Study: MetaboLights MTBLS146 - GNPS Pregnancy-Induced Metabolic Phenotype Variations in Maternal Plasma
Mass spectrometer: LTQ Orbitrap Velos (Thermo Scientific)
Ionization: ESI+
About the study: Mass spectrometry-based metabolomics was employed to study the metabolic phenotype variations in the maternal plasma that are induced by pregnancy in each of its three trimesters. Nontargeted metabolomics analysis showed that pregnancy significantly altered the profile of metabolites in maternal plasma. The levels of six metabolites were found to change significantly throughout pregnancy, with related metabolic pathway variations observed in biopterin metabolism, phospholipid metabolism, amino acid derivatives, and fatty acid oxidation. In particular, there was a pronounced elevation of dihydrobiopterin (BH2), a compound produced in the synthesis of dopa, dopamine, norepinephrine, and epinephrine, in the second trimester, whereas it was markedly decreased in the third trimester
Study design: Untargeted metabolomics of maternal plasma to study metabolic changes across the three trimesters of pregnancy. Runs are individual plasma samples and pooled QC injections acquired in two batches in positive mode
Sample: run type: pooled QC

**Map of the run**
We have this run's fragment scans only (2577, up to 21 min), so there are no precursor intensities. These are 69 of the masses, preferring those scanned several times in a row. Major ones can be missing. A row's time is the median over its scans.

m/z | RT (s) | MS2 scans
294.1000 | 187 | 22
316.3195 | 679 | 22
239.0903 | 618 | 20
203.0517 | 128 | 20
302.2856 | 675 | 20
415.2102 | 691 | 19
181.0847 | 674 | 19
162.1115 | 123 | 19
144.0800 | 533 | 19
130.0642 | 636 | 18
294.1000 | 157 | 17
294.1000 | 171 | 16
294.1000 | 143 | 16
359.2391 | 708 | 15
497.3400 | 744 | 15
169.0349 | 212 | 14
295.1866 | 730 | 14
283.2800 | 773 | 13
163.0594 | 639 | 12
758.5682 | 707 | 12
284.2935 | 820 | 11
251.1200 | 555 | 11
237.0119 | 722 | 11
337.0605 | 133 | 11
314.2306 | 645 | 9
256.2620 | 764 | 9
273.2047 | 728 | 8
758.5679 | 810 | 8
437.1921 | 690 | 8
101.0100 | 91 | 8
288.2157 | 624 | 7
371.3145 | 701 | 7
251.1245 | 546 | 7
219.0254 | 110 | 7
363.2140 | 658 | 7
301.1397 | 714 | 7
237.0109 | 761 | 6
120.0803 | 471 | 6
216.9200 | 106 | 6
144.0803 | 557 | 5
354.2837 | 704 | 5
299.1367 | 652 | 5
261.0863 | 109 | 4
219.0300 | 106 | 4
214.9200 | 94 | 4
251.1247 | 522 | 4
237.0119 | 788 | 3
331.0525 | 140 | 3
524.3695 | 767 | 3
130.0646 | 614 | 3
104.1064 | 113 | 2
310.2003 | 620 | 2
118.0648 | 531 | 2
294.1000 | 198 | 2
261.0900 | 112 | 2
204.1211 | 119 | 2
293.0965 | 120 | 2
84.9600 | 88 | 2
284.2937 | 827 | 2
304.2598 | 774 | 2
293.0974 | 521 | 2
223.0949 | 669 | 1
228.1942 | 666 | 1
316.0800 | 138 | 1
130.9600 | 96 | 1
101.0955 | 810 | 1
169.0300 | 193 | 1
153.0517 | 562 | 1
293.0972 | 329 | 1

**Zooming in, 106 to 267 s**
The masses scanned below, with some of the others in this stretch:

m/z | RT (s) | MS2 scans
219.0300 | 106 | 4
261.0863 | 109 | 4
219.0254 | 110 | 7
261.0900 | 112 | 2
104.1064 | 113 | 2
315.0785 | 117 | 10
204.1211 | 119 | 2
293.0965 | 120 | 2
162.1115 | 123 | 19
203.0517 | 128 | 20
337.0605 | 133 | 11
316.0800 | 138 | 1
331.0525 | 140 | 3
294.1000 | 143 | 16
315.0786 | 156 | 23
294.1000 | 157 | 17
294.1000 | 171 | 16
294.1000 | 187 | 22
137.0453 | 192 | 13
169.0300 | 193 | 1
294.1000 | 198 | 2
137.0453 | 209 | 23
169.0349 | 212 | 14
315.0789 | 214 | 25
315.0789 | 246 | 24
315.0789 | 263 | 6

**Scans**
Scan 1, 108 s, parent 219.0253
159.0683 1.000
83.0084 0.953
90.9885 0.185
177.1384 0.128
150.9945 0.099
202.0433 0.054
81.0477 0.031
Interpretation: Reads as inorganic or metal-containing ion. A better scan would help confirm this.

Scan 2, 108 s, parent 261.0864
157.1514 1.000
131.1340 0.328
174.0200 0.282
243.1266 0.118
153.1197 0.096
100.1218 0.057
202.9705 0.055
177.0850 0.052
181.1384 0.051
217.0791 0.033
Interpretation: The ion is C8H18N2NaO4S+. A better scan would help confirm this. Some main peaks are unassigned, so the spectrum may be mixed.

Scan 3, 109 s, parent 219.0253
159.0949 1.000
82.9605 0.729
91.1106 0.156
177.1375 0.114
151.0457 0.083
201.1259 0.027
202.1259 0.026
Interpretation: Reads as inorganic or metal-containing ion. A better scan would help confirm this.

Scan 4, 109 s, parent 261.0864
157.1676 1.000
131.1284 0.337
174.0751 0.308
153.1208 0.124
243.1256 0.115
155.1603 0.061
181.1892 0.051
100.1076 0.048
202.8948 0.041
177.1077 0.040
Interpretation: The ion is C8H18N2NaO4S+. A better scan would help confirm this. Some main peaks are unassigned, so the spectrum may be mixed.

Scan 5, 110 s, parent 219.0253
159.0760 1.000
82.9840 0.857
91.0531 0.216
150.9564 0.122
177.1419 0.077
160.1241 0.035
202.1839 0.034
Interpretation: Reads as inorganic or metal-containing ion. A better scan would help confirm this.

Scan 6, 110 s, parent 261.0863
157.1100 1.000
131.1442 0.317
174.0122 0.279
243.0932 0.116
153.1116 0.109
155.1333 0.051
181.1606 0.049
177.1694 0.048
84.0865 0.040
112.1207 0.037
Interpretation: [M+Na]+ of C8H18N2O4S, probably 4-(2-Hydroxyethyl)-1-piperazineethanesulfonic acid, O=S(=O)(O)CCN1CCN(CCO)CC1. A better scan would help confirm this.
Candidates for C8H18N2O4S [M+Na]+, with the chance of each: 4-(2-Hydroxyethyl)-1-piperazineethanesulfonic acid, O=S(=O)(O)CCN1CCN(CCO)CC1, p=0.88 | not listed, p=0.12

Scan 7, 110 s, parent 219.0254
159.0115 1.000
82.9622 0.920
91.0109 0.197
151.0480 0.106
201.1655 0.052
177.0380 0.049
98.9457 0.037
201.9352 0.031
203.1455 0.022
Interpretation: Reads as inorganic or metal-containing ion. A better scan would help confirm this.

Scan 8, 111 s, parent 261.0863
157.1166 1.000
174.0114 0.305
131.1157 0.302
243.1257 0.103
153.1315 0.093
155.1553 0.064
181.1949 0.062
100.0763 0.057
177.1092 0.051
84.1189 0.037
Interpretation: The ion is C8H18N2NaO4S+. A better scan would help confirm this.

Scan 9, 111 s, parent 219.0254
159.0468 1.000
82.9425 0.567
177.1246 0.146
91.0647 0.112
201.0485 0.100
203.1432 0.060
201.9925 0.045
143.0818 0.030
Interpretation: Reads as inorganic or metal-containing ion. A better scan would help confirm this.

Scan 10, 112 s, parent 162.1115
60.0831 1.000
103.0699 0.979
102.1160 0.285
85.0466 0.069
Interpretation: Best ion formula, uncertain: C7H16NO3+. A better scan would help confirm this. Some main peaks are unassigned, so the spectrum may be mixed.

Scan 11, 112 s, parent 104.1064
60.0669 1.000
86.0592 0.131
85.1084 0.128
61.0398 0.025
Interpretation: Best ion formula, uncertain: C5H14NO+. A better scan would help confirm this. Some main peaks are unassigned, so the spectrum may be mixed.

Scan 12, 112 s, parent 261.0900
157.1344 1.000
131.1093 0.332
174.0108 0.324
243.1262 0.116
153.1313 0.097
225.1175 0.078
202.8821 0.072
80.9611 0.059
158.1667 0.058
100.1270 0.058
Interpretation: [M+Na]+ of C8H18N2O4S, probably 4-(2-Hydroxyethyl)-1-piperazineethanesulfonic acid, O=S(=O)(O)CCN1CCN(CCO)CC1. A better scan would help confirm this.
Candidates for C8H18N2O4S [M+Na]+, with the chance of each: 4-(2-Hydroxyethyl)-1-piperazineethanesulfonic acid, O=S(=O)(O)CCN1CCN(CCO)CC1, p=0.84 | not listed, p=0.16

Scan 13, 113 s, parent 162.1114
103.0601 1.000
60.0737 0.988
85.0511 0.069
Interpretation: Best ion formula, uncertain: C7H16NO3+. A better scan would help confirm this. Some main peaks are unassigned, so the spectrum may be mixed.

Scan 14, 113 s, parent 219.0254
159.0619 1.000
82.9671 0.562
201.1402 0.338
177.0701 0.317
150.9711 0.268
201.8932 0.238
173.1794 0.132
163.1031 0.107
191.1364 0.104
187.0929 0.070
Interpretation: Reads as inorganic or metal-containing ion. A better scan would help confirm this.

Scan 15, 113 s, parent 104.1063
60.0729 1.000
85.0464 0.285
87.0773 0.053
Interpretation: The ion is C5H14NO+. A better scan would help confirm this. Some main peaks are unassigned, so the spectrum may be mixed.

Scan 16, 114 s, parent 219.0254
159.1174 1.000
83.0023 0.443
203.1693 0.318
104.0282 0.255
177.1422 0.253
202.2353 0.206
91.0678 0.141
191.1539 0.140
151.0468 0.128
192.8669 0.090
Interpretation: Reads as inorganic or metal-containing ion. A better scan would help confirm this.

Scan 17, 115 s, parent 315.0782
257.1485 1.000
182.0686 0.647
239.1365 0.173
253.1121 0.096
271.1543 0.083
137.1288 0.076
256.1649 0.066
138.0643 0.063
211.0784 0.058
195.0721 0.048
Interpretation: Best ion formula, uncertain: C10H16N2NaO8+. A better scan would help confirm this. Some main peaks are unassigned, so the spectrum may be mixed.

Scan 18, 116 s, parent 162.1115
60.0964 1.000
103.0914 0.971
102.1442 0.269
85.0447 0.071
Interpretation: Best ion formula, uncertain: C7H16NO3+. A better scan would help confirm this. Some main peaks are unassigned, so the spectrum may be mixed.

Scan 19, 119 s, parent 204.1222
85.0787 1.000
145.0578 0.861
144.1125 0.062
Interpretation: Best ion formula, uncertain: C9H18NO4+. A better scan would help confirm this. Some main peaks are unassigned, so the spectrum may be mixed.

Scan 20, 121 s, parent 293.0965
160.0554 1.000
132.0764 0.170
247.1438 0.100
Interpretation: Best ion formula, uncertain: C10H17N2O8+. A better scan would help confirm this. Some main peaks are unassigned, so the spectrum may be mixed.

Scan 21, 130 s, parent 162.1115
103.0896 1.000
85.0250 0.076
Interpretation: Best ion formula, uncertain: C7H16NO3+. A better scan would help confirm this. Some main peaks are unassigned, so the spectrum may be mixed.

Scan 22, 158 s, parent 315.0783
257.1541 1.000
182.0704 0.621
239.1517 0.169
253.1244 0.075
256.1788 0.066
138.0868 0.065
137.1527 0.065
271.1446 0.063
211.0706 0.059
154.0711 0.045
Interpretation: Best ion formula, uncertain: C10H16N2NaO8+. A better scan would help confirm this. Some main peaks are unassigned, so the spectrum may be mixed.

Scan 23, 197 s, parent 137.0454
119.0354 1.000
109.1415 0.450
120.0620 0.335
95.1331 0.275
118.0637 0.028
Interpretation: Neutral losses: H2O to 119.0354. Best ion formula, uncertain: C5H5N4O+. A better scan would help confirm this. Some main peaks are unassigned, so the spectrum may be mixed.

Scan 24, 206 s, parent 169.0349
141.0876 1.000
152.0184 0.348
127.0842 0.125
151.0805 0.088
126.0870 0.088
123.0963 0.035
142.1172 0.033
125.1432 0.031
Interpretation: Best ion formula, uncertain: C5H5N4O3+. A better scan would help confirm this. Some main peaks are unassigned, so the spectrum may be mixed.

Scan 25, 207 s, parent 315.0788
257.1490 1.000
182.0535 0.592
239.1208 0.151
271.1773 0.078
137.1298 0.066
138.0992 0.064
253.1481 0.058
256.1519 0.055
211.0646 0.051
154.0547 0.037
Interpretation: Best ion formula, uncertain: C10H16N2NaO8+. A better scan would help confirm this. Some main peaks are unassigned, so the spectrum may be mixed.

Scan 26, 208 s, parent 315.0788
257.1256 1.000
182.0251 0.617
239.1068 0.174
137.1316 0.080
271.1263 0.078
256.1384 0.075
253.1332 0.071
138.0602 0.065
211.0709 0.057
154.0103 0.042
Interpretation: Best ion formula, uncertain: C10H16N2NaO8+. A better scan would help confirm this. Some main peaks are unassigned, so the spectrum may be mixed.

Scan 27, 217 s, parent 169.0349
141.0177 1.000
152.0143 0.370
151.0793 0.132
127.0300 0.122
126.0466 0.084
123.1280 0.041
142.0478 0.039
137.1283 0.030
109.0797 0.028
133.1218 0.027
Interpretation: [M+H]+ of C5H4N4O3, probably Uric acid, O=c1[nH]c(=O)c2[nH]c(O)nc2[nH]1. A better scan would help confirm this.
Candidates for C5H4N4O3 [M+H]+, with the chance of each: Uric acid, O=c1[nH]c(=O)c2[nH]c(O)nc2[nH]1, p=0.74 | not listed, p=0.26

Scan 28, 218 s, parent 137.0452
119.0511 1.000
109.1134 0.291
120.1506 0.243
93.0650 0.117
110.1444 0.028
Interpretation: Best ion formula, uncertain: C4H9O5+. A better scan would help confirm this. Some main peaks are unassigned, so the spectrum may be mixed.

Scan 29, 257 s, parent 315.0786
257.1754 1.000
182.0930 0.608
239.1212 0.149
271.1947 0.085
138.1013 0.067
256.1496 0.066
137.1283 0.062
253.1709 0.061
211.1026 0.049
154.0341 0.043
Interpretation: Best ion formula, uncertain: C10H16N2NaO8+. A better scan would help confirm this. Some main peaks are unassigned, so the spectrum may be mixed.

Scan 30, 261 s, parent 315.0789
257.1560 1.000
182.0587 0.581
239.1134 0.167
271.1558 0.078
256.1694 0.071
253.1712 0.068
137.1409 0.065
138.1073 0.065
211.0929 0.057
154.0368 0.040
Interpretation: The ion is C10H16N2NaO8+. A better scan would help confirm this. Some main peaks are unassigned, so the spectrum may be mixed.

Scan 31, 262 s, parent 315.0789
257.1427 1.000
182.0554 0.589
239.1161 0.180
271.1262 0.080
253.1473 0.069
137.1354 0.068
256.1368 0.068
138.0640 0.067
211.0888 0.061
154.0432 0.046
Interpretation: Best ion formula, uncertain: C10H16N2NaO8+. A better scan would help confirm this. Some main peaks are unassigned, so the spectrum may be mixed.

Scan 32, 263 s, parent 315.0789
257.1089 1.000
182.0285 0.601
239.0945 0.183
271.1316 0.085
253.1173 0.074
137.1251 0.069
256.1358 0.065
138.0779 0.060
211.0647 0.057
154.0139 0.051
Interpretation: The ion is C10H16N2NaO8+. A better scan would help confirm this. Some main peaks are unassigned, so the spectrum may be mixed.

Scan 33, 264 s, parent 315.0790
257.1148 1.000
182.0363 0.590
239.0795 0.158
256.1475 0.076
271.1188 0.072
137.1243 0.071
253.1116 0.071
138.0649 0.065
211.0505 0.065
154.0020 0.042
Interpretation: The ion is C10H16N2NaO8+. A better scan would help confirm this. Some main peaks are unassigned, so the spectrum may be mixed.

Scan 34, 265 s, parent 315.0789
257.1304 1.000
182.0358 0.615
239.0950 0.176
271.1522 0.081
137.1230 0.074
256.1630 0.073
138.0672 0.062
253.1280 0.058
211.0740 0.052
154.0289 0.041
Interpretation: The ion is C10H16N2NaO8+. A better scan would help confirm this. Some main peaks are unassigned, so the spectrum may be mixed.

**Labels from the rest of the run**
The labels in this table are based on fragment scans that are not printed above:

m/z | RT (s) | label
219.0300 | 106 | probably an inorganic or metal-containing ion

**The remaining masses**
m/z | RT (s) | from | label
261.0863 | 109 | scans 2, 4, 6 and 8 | likely 4-(2-Hydroxyethyl)-1-piperazineethanesulfonic acid, C8H18N2O4S [M+Na]+, usually a lab contaminant
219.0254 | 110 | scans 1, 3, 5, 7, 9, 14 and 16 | probably an inorganic or metal-containing ion
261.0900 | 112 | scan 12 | likely 4-(2-Hydroxyethyl)-1-piperazineethanesulfonic acid, C8H18N2O4S [M+Na]+, usually a lab contaminant
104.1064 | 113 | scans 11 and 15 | tentatively C5H14NO+ (the spectrum may be mixed)
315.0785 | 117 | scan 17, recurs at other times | tentatively C10H16N2NaO8+ (the spectrum may be mixed) (perhaps background, or a peak's tail)
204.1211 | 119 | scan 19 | tentatively C9H18NO4+ (the spectrum may be mixed)
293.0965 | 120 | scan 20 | tentatively C10H17N2O8+ (the spectrum may be mixed)
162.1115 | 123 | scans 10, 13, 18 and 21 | tentatively C7H16NO3+ (the spectrum may be mixed)
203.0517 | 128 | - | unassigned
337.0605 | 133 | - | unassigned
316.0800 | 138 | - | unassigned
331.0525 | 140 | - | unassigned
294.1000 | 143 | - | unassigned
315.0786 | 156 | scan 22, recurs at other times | tentatively C10H16N2NaO8+ (the spectrum may be mixed) (perhaps background, or a peak's tail)
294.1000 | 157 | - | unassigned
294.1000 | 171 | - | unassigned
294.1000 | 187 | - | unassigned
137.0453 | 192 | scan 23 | tentatively C5H5N4O+ (the spectrum may be mixed)
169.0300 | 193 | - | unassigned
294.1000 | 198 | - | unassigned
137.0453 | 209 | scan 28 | tentatively C4H9O5+ (the spectrum may be mixed)
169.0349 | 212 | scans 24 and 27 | likely Uric acid, C5H4N4O3 [M+H]+
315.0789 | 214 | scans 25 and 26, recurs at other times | tentatively C10H16N2NaO8+ (the spectrum may be mixed) (perhaps background, or a peak's tail)
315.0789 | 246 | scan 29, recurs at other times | tentatively C10H16N2NaO8+ (the spectrum may be mixed) (perhaps background, or a peak's tail)
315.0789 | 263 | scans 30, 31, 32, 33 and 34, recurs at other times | probably C10H16N2NaO8+ (the spectrum may be mixed) (perhaps background, or a peak's tail)